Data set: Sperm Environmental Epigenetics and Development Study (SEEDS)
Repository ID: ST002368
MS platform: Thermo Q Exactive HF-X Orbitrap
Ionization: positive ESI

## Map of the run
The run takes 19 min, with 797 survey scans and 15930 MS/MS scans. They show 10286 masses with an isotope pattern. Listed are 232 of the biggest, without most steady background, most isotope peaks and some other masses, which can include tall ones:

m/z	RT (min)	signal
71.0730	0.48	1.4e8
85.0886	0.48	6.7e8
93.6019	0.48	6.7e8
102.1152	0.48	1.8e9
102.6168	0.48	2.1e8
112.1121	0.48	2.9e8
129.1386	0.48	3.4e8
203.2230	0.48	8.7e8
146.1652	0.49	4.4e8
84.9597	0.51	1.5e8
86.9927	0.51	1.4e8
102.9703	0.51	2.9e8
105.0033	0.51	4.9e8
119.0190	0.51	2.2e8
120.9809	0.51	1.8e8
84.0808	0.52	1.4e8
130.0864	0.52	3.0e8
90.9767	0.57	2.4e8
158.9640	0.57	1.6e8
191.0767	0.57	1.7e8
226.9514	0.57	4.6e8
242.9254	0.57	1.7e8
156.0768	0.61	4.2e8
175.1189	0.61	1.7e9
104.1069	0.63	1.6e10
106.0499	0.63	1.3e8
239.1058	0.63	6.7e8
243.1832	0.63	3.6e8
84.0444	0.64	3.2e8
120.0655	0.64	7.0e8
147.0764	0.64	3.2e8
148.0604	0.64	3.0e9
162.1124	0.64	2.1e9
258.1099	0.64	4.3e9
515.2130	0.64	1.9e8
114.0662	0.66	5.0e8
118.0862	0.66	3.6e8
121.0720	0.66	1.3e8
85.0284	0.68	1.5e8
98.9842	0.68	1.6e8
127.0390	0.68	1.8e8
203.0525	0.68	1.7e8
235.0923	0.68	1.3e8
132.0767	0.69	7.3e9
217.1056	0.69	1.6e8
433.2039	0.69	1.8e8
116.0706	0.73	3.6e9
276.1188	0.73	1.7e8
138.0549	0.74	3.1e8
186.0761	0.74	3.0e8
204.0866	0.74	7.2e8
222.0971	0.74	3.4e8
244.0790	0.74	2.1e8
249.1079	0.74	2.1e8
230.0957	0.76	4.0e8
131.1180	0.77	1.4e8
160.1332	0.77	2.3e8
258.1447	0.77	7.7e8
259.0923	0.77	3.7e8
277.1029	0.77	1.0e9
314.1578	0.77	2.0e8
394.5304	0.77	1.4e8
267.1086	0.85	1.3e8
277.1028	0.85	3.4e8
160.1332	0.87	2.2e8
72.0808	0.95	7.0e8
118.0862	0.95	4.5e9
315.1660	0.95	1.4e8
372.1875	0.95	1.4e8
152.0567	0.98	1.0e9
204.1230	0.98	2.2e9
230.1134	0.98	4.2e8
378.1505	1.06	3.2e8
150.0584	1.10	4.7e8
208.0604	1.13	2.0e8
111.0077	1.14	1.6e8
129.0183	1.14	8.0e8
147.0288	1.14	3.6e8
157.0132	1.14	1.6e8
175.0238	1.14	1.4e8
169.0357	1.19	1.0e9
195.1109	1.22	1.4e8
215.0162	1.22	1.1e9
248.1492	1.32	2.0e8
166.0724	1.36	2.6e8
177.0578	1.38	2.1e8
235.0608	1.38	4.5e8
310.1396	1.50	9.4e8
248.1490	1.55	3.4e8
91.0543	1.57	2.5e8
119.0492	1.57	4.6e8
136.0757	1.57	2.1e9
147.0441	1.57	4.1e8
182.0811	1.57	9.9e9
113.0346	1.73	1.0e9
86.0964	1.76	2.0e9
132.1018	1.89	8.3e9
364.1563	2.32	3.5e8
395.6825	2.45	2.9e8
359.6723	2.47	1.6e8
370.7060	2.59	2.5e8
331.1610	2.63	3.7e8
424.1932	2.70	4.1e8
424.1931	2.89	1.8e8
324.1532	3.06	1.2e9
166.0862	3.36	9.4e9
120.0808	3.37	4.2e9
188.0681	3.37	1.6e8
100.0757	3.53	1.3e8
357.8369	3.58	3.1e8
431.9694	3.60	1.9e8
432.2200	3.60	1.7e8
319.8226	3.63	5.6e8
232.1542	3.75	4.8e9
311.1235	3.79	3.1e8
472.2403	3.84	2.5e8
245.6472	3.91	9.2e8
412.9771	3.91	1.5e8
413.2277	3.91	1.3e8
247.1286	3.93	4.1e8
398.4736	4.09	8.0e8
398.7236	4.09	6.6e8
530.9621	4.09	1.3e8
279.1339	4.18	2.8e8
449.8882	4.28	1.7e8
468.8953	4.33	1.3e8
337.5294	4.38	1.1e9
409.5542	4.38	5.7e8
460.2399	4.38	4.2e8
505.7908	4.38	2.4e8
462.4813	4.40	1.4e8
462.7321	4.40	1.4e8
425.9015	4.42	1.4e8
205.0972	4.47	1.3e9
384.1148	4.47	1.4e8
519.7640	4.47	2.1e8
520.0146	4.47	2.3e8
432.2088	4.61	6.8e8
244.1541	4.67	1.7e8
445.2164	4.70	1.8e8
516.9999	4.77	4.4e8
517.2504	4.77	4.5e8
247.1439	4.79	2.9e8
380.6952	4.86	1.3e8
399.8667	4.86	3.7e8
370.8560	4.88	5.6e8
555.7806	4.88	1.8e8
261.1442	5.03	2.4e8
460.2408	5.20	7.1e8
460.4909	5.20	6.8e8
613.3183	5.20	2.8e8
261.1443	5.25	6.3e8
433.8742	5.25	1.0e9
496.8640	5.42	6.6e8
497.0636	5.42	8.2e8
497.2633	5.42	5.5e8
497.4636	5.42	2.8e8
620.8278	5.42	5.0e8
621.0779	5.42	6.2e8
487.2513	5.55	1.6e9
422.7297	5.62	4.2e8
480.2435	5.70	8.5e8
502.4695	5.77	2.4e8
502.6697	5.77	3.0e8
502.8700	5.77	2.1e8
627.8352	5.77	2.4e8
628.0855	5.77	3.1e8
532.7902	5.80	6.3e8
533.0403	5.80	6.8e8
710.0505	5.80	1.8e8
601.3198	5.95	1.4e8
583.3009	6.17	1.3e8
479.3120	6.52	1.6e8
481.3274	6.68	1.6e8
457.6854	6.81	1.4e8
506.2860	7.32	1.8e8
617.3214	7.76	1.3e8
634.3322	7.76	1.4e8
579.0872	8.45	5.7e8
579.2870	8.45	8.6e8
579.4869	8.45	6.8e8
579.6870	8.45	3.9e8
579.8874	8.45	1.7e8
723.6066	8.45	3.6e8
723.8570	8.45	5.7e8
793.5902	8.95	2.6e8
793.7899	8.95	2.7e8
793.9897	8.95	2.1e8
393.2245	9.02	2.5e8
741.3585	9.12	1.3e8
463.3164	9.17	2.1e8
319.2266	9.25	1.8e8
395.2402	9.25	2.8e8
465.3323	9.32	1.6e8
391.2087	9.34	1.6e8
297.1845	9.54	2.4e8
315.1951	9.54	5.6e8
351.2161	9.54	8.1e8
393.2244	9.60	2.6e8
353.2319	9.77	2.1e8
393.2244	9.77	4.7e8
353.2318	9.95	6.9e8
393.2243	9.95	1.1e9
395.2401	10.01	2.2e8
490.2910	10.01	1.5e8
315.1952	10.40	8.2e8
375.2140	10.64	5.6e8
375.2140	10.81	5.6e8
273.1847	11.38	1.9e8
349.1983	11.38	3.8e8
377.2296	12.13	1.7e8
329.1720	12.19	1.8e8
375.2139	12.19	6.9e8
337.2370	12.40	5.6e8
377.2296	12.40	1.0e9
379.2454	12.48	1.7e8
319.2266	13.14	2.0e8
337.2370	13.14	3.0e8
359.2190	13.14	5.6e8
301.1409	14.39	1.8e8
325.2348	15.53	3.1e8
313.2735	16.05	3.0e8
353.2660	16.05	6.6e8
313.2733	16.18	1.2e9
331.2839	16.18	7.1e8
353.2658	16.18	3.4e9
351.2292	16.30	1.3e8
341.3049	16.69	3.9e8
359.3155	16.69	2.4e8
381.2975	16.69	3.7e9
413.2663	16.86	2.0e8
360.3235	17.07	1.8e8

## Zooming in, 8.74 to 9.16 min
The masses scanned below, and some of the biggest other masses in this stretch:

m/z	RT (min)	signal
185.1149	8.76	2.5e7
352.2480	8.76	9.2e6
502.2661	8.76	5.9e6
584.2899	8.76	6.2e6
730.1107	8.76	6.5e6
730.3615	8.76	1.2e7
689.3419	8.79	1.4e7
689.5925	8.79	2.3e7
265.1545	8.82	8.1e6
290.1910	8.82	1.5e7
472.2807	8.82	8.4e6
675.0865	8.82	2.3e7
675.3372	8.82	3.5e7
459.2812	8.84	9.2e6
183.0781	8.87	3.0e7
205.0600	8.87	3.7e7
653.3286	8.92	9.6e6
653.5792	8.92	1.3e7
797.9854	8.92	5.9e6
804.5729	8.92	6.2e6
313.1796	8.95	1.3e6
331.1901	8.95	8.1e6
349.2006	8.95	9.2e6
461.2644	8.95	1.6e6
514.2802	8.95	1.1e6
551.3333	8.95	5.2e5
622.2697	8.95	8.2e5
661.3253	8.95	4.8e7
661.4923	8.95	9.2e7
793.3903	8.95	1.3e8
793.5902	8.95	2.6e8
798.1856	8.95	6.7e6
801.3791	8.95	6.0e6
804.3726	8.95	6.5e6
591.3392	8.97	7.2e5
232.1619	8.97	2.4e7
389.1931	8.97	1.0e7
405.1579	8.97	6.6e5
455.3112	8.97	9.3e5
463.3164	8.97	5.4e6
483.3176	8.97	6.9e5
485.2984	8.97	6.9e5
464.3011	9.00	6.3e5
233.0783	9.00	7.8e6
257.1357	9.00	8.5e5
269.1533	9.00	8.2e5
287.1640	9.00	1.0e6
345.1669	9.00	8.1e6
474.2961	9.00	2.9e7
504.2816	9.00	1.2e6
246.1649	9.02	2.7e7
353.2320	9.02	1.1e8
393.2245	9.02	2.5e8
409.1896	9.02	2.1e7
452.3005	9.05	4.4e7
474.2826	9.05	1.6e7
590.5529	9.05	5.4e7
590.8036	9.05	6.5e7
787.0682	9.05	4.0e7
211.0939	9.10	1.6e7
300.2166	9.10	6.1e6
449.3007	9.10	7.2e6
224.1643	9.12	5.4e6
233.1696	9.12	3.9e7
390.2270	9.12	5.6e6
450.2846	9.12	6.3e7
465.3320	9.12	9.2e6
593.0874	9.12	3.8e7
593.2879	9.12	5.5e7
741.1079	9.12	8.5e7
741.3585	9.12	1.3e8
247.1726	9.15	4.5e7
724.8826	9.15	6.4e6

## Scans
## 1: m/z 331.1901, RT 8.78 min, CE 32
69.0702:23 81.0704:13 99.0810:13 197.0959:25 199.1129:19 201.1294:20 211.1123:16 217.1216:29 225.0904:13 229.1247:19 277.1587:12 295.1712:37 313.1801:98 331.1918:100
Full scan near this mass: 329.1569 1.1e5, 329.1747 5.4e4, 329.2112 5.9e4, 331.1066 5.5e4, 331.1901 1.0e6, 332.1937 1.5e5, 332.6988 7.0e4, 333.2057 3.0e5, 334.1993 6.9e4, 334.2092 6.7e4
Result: Composition C20H27O4+; not identified further.
Assigned peaks: 69.0702 C5H9+; 81.0704 C6H9+; 99.0810 C6H11O+; 197.0959 C14H13O+; 211.1123 C15H15O+; 217.1216 C14H17O2+; 277.1587 C20H21O+; 313.1801 C20H25O3+; 331.1918 precursor

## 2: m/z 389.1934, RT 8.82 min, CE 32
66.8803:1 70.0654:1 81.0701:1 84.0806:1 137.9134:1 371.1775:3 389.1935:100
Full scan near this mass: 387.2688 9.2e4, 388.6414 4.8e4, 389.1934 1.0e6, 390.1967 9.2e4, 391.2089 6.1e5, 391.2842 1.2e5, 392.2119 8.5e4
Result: Low-mass fragments fit 84.0806 C5H10N+, 81.0701 C6H9+, 70.0654 C4H8N+. Often a marker: 84.0806 (lysine or pipecolate immonium), 70.0654 (proline immonium); isomers are possible. No formula scored well. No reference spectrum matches.

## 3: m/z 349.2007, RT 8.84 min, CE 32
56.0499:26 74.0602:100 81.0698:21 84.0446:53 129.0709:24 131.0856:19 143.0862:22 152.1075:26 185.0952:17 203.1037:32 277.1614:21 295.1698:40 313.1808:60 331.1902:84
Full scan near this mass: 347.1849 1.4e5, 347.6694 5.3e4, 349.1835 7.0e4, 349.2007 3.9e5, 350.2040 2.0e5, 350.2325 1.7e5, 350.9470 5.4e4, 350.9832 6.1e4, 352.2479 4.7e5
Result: Mass differences fit H2O to 331.1902, 2 H2O to 313.1808, 3 H2O to 295.1698. Low-mass fragments fit 152.1075 C9H14NO+, 143.0862 C11H11+, 131.0856 C10H11+, 84.0446 C4H6NO+, 81.0698 C6H9+, 74.0602 C3H8NO+, 56.0499 C3H6N+. Often a marker: 84.0446 (glutamate or glutamine fragment); isomers are possible. No formula scored well. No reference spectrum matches.

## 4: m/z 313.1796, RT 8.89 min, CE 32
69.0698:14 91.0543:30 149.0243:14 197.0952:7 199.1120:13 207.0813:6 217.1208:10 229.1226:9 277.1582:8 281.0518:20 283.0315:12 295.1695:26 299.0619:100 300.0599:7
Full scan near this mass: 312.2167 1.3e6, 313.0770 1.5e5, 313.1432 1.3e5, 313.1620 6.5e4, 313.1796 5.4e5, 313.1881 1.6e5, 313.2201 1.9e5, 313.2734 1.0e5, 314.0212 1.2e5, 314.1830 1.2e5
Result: Appears at about the same time as scan 1, whose fragments include this mass, so it may be a piece broken off in the ion source. Without that clue: Low-mass fragments fit 91.0543 C7H7+, 69.0698 C5H9+. Often a marker: 91.0543 (benzyl or tropylium); isomers are possible. No formula scored well. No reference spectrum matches. The spectrum may be mixed.

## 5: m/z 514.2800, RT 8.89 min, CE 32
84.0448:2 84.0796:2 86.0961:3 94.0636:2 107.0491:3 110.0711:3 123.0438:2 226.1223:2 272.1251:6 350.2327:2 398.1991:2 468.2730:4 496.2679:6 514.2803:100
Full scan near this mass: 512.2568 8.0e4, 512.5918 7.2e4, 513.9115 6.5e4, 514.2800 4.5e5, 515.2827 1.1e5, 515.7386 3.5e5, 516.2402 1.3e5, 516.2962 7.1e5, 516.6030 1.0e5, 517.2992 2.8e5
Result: Ion formula probably C29H40NO7+. A better scan would help confirm this.
Assigned peaks: 84.0448 C4H6NO+; 86.0961 C5H12N+; 107.0491 C7H7O+; 123.0438 C7H7O2+; 226.1223 C15H16NO+; 272.1251 C13H20O6+•; 350.2327 C20H32NO4+; 468.2730 C28H38NO5+; 496.2679 C29H38NO6+; 514.2803 precursor

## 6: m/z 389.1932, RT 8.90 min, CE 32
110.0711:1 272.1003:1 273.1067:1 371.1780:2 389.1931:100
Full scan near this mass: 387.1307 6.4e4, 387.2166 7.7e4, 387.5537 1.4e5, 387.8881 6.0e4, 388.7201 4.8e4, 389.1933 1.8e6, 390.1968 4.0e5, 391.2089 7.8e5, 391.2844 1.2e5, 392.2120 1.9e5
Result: Ion formula probably C20H30NaO6+.

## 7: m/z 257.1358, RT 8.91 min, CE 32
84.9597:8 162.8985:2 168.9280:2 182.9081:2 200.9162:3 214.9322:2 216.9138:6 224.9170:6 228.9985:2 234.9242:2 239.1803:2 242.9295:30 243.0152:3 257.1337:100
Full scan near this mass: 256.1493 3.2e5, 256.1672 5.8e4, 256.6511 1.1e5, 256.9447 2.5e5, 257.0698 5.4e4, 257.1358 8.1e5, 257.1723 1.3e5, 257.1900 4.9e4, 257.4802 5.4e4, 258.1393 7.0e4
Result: Likely inorganic or metal-containing ion.

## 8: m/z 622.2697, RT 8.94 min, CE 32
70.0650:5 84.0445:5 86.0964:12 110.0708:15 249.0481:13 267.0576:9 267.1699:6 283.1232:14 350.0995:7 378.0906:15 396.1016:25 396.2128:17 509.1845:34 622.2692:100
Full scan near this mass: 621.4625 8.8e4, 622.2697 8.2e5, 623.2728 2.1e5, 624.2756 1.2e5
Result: Ion C26H41N5NaO11+, likely [M+Na]+ of C26H41N5O11; structure open.
Assigned peaks: 70.0650 C4H8N+; 84.0445 C4H6NO+; 86.0964 C5H12N+; 110.0708 C5H8N3+; 249.0481 C9H10N2NaO5+; 267.0576 C6H11N4O8+; 267.1699 C14H23N2O3+; 283.1232 C20H15N2+; 350.0995 C15H16N3O7+; 396.1016 C14H19N3NaO9+; 396.2128 C19H30N3O6+; 509.1845 C20H30N4NaO10+; 622.2692 precursor

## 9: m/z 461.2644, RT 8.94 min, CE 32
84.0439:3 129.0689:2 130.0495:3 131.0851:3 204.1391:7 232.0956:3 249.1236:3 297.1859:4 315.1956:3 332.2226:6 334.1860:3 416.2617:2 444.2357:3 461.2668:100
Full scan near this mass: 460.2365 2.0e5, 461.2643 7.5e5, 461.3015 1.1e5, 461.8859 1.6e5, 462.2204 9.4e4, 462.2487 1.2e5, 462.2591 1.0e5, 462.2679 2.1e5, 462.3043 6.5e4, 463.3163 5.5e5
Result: Ion C25H37N2O6+, likely [M+H]+ of C25H36N2O6; structure open.
Structure candidates for C25H36N2O6 [M+H]+, most likely first: Platencin A5, C=C1CC23C=CC(=O)C(C)(CCCC(C)C(=O)NC(CCC(N)=O)C(=O)O)C2CC1CC3O 0.20; NC(=O)CCC(NC(=O)CCCC=CCC1C=CC(=O)C1=CC=CCCCCCO)C(=O)O (in silico) 0.03; none of these 0.77
Assigned peaks: 84.0439 C4H6NO+; 130.0495 C5H8NO3+; 131.0851 C10H11+; 204.1391 C13H18NO+; 249.1236 C13H17N2O3+; 297.1859 C20H25O2+; 315.1956 C20H27O3+; 332.2226 C20H30NO3+; 461.2668 precursor

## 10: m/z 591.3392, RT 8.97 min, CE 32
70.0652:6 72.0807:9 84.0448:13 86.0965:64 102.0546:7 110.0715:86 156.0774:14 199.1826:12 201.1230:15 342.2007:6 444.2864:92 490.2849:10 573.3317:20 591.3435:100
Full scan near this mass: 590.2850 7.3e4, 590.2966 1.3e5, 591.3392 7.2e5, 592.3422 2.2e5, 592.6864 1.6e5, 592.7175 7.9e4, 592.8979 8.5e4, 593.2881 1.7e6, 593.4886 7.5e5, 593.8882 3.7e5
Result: Low-mass fragments fit 110.0715 C5H8N3+, 102.0546 C4H8NO2+, 86.0965 C5H12N+, 84.0448 C4H6NO+, 72.0807 C4H10N+, 70.0652 C4H8N+. Often a marker: 110.0715 (histidine immonium), 86.0965 (leucine or isoleucine immonium); isomers are possible. Formula candidates: C30H47N4O8+ 0.34. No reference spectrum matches.

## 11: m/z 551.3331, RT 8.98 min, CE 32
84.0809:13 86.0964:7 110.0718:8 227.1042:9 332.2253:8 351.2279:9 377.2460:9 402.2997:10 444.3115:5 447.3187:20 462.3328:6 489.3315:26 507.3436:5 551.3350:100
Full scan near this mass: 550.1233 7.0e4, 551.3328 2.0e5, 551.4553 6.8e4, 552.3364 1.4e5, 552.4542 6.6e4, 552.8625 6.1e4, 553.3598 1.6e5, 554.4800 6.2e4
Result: Ion formula probably C29H47N2O8+. Another ion of the same compound would help confirm this.
Assigned peaks: 84.0809 C5H10N+; 86.0964 C5H12N+; 351.2279 C19H31N2O4+; 402.2997 C25H40NO3+; 444.3115 C27H42NO4+; 462.3328 C28H46O5+•; 489.3315 C28H45N2O5+; 507.3436 C28H47N2O6+; 551.3350 precursor

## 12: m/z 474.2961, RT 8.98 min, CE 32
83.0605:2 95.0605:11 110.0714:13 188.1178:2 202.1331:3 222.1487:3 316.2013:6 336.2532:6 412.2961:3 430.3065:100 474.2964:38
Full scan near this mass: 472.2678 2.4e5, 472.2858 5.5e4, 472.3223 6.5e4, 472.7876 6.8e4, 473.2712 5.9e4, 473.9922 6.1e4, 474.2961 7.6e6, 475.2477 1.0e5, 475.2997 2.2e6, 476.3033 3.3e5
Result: Composition C26H40N3O5+; not identified further.
Assigned peaks: 95.0605 C5H7N2+; 110.0714 C5H8N3+; 316.2013 C18H26N3O2+; 336.2532 C20H34NO3+; 430.3065 C25H40N3O3+; 474.2964 precursor

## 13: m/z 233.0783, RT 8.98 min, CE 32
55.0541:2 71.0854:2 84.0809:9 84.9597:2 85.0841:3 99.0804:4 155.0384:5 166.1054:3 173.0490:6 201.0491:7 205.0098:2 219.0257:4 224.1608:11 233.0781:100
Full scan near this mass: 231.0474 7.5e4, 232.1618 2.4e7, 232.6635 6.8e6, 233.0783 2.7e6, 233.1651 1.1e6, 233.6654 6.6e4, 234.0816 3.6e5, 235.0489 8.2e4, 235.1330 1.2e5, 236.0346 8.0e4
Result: Low-mass fragments fit 99.0804 C6H11O+, 84.0809 C5H10N+, 71.0854 C5H11+, 55.0541 C4H7+. Often a marker: 84.0809 (lysine or pipecolate immonium); isomers are possible. No formula scored well. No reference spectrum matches. The spectrum may be mixed.

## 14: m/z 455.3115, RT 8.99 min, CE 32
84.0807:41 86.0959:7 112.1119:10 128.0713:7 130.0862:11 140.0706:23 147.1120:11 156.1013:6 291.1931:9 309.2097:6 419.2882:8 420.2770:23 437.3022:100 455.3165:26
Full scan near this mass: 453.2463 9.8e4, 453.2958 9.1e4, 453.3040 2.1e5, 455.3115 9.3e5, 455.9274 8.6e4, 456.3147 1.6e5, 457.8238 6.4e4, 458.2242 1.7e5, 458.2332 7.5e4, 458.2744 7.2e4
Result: Ion formula probably C24H43N2O6+. Another ion of the same compound would help confirm this.
Assigned peaks: 84.0807 C5H10N+; 86.0959 C5H12N+; 112.1119 C7H14N+; 128.0713 C6H10NO2+; 130.0862 C6H12NO2+; 140.0706 C7H10NO2+; 147.1120 C6H15N2O2+; 156.1013 C8H14NO2+; 437.3022 C24H41N2O5+; 455.3165 precursor

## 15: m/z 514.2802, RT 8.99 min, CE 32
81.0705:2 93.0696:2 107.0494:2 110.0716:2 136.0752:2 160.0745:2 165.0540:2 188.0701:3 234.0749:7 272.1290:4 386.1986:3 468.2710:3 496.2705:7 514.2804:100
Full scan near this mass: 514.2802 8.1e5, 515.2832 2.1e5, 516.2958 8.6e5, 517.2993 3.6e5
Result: Ion formula probably C29H40NO7+.
Assigned peaks: 81.0705 C6H9+; 93.0696 C7H9+; 107.0494 C7H7O+; 136.0752 C8H10NO+; 165.0540 C9H9O3+; 188.0701 C11H10NO2+; 272.1290 C16H18NO3+; 496.2705 C29H38NO6+; 514.2804 precursor

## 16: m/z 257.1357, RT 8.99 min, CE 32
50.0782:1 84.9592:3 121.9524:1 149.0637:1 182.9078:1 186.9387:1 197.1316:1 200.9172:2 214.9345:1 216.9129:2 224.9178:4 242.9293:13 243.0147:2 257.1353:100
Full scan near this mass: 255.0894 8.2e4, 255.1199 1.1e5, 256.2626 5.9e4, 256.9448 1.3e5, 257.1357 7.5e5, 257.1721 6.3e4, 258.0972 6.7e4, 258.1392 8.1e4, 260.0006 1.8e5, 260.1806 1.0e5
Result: Likely inorganic or metal-containing ion.

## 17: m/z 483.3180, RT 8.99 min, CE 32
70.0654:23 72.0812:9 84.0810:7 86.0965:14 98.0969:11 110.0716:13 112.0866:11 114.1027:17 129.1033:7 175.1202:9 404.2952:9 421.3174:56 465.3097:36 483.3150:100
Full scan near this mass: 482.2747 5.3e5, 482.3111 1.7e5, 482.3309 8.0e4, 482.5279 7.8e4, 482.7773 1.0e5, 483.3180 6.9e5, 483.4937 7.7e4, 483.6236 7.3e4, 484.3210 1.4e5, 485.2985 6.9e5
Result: Low-mass fragments fit 114.1027 C5H12N3+, 112.0866 C5H10N3+, 110.0716 C5H8N3+, 98.0969 C6H12N+, 86.0965 C5H12N+, 84.0810 C5H10N+, 72.0812 C4H10N+, 70.0654 C4H8N+. Often a marker: 110.0716 (histidine immonium), 86.0965 (leucine or isoleucine immonium), 70.0654 (proline immonium); isomers are possible. No formula scored well. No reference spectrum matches.

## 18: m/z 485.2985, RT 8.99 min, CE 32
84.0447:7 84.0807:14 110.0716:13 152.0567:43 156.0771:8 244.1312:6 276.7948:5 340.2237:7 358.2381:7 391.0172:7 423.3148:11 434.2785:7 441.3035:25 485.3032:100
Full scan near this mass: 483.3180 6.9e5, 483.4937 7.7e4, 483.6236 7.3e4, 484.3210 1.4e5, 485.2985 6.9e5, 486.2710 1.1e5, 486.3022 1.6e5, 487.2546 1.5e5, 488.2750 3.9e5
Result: Low-mass fragments fit 156.0771 C6H10N3O2+, 110.0716 C5H8N3+, 84.0807 C5H10N+, 84.0447 C4H6NO+. Often a marker: 110.0716 (histidine immonium), 84.0807 (lysine or pipecolate immonium), 84.0447 (glutamate or glutamine fragment); isomers are possible. No formula scored well. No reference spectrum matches.

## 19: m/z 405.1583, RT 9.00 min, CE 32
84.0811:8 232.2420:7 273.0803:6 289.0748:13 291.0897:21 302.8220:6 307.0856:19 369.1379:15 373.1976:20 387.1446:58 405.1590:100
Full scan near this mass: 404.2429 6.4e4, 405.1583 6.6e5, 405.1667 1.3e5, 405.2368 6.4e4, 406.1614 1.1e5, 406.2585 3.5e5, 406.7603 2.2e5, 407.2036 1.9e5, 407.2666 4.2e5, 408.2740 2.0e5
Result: Mass differences fit 2 H2O to 369.1379. Low-mass fragments fit 84.0811 C5H10N+. No formula scored well. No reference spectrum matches.

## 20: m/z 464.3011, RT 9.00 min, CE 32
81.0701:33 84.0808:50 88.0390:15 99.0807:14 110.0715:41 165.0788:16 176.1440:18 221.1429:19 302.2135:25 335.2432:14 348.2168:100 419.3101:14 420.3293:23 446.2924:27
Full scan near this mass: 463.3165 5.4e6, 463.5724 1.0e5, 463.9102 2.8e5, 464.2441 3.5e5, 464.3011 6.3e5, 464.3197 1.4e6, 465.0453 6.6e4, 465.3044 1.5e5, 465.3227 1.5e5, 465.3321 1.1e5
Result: Low-mass fragments fit 110.0715 C5H8N3+, 99.0807 C6H11O+, 88.0390 C3H6NO2+, 84.0808 C5H10N+, 81.0701 C6H9+. Often a marker: 110.0715 (histidine immonium), 84.0808 (lysine or pipecolate immonium); isomers are possible. No formula scored well. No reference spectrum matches. The spectrum may be mixed.

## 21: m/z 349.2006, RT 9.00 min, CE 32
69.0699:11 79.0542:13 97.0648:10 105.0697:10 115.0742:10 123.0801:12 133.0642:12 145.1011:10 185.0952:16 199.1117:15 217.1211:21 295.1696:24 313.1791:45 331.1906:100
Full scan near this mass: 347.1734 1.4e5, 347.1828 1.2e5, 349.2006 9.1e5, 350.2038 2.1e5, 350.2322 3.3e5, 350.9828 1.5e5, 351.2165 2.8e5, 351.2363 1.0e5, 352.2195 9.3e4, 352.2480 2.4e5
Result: Mass differences fit H2O to 331.1906, 2 H2O to 313.1791, 3 H2O to 295.1696. Low-mass fragments fit 145.1011 C11H13+, 123.0801 C8H11O+, 105.0697 C8H9+, 97.0648 C6H9O+, 79.0542 C6H7+, 69.0699 C5H9+. No formula scored well. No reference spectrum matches. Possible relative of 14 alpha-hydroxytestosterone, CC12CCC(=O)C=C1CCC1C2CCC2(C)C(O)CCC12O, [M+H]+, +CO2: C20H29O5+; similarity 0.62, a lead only.

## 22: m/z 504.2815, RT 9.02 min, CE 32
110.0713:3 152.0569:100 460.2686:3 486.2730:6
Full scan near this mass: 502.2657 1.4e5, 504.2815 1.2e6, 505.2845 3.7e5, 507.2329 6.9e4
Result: Ion C25H38N5O6+, likely [M+H]+ of C25H37N5O6; structure open. Class: Fatty Acyls.
Structure candidates for C25H37N5O6 [M+H]+, most likely first: O=C(CCCCCCC1C(=O)CC(O)C1C=CC(O)CCCCCO)Nc1nc2[nH]cnc2c(=O)[nH]1 (in silico) 0.14; none of these 0.86
Assigned peaks: 152.0569 C5H6N5O+; 486.2730 C25H36N5O5+

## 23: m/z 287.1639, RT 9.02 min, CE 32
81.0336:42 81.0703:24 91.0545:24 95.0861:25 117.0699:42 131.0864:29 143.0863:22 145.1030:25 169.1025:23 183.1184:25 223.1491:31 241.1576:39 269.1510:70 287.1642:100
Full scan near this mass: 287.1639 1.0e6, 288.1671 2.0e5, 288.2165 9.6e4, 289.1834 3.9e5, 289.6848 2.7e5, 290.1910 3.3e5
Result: Composition C18H23O3+; not identified further.
Assigned peaks: 81.0336 C5H5O+; 81.0703 C6H9+; 91.0545 C7H7+; 95.0861 C7H11+; 117.0699 C9H9+; 131.0864 C10H11+; 143.0863 C11H11+; 223.1491 C17H19+; 287.1642 precursor

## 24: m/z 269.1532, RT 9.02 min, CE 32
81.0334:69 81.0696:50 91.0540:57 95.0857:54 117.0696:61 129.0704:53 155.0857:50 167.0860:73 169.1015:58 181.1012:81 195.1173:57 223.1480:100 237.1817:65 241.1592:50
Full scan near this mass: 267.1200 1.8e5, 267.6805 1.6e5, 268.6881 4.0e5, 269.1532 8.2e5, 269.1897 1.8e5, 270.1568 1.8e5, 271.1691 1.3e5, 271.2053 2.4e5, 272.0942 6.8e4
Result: Mass differences fit CO to 241.1592, CH2O2 to 223.1480. Low-mass fragments fit 169.1015 C13H13+, 167.0860 C13H11+, 155.0857 C12H11+, 129.0704 C10H9+, 117.0696 C9H9+, 95.0857 C7H11+, 91.0540 C7H7+, 81.0696 C6H9+, 81.0334 C5H5O+. Often a marker: 91.0540 (benzyl or tropylium); isomers are possible. No formula scored well. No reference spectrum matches.

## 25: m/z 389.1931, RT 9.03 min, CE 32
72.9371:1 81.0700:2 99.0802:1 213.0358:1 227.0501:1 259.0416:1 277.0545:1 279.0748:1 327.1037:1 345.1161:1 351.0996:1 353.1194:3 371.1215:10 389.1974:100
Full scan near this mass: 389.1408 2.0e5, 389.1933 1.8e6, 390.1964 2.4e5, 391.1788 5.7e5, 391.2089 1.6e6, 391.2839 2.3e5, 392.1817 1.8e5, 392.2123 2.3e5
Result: Low-mass fragments fit 99.0802 C6H11O+, 81.0700 C6H9+. No formula scored well. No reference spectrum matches.

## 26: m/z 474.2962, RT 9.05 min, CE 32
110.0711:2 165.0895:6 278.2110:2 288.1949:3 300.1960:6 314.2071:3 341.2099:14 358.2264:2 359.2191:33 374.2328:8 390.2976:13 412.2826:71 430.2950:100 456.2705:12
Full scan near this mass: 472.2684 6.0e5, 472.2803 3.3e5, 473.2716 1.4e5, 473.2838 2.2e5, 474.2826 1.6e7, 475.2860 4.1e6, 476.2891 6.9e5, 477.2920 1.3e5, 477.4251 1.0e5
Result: Ion formula probably C26H40N3O5+. A better scan would help confirm this. The spectrum may be mixed.

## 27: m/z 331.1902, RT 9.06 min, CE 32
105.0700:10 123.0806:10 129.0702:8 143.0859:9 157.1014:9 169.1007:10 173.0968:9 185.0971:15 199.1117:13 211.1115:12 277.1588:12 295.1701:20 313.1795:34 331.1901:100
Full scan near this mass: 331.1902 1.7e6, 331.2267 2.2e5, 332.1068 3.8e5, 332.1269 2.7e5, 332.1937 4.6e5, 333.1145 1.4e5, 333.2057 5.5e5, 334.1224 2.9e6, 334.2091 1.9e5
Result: Composition C20H27O4+; not identified further.
Assigned peaks: 105.0700 C8H9+; 123.0806 C8H11O+; 129.0702 C10H9+; 143.0859 C11H11+; 157.1014 C12H13+; 169.1007 C13H13+; 173.0968 C12H13O+; 185.0971 C13H13O+; 199.1117 C14H15O+; 211.1115 C15H15O+; 277.1588 C20H21O+; 295.1701 C20H23O2+; 313.1795 C20H25O3+; 331.1901 precursor

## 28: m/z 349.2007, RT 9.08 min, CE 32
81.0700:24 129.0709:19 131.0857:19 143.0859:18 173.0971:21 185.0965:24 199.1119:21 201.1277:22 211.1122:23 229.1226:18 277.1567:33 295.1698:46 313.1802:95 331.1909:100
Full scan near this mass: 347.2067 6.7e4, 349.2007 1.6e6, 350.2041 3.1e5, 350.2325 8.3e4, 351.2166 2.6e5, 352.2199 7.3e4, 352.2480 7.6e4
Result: Composition C20H29O5+; not identified further.
Assigned peaks: 81.0700 C6H9+; 129.0709 C10H9+; 131.0857 C10H11+; 143.0859 C11H11+; 173.0971 C12H13O+; 185.0965 C13H13O+; 199.1119 C14H15O+; 201.1277 C14H17O+; 229.1226 C15H17O2+; 295.1698 C20H23O2+; 313.1802 C20H25O3+; 331.1909 C20H27O4+

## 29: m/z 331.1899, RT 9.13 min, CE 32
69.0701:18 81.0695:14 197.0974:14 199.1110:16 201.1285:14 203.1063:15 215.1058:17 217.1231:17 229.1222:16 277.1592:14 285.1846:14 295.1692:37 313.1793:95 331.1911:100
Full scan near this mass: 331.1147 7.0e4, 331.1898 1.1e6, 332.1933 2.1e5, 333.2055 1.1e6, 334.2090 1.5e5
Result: Comes out with scan 28, which has this ion among its fragments, so it may be a piece formed before the scan. From this scan alone: Composition C20H27O4+; not identified further.
Assigned peaks: 69.0701 C5H9+; 81.0695 C6H9+; 199.1110 C14H15O+; 201.1285 C14H17O+; 203.1063 C13H15O2+; 217.1231 C14H17O2+; 229.1222 C15H17O2+; 277.1592 C20H21O+; 285.1846 C19H25O2+; 295.1692 C20H23O2+; 313.1793 C20H25O3+; 331.1911 precursor

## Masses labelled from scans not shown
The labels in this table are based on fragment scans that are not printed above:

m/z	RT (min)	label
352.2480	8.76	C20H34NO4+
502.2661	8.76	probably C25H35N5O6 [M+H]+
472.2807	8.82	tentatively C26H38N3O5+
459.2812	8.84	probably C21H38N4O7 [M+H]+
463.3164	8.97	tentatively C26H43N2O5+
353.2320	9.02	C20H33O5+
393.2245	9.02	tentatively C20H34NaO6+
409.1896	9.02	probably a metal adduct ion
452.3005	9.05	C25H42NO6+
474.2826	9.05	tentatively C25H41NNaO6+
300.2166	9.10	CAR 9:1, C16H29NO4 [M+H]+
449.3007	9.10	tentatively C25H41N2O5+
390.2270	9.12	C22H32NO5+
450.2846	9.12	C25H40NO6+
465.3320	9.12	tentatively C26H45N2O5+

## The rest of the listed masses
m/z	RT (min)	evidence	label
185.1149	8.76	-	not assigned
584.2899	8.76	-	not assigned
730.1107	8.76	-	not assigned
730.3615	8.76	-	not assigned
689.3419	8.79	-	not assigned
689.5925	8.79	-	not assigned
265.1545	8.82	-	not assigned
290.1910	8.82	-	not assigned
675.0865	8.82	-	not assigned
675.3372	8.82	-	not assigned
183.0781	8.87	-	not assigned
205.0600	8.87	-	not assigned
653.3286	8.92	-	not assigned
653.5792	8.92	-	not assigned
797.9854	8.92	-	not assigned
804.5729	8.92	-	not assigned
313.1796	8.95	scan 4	not assigned
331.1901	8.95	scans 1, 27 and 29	C20H27O4+
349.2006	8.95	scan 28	C20H29O5+
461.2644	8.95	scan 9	probably C25H36N2O6 [M+H]+
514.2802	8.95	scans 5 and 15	tentatively C29H40NO7+
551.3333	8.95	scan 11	tentatively C29H47N2O8+
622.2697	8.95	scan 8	probably C26H41N5O11 [M+Na]+
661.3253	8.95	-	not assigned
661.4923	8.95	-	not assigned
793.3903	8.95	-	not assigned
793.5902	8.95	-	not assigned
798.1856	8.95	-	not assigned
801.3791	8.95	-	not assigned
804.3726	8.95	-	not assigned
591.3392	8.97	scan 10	not assigned
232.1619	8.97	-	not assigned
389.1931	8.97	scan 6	tentatively C20H30NaO6+
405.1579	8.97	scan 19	not assigned
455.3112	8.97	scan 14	tentatively C24H43N2O6+
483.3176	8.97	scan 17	not assigned
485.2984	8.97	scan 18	not assigned
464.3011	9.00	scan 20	not assigned
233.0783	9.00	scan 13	not assigned
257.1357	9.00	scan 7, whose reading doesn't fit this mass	not assigned
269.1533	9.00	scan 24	not assigned
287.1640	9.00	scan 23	C18H23O3+
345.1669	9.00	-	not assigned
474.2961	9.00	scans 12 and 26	C26H40N3O5+
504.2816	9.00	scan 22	probably C25H37N5O6 [M+H]+
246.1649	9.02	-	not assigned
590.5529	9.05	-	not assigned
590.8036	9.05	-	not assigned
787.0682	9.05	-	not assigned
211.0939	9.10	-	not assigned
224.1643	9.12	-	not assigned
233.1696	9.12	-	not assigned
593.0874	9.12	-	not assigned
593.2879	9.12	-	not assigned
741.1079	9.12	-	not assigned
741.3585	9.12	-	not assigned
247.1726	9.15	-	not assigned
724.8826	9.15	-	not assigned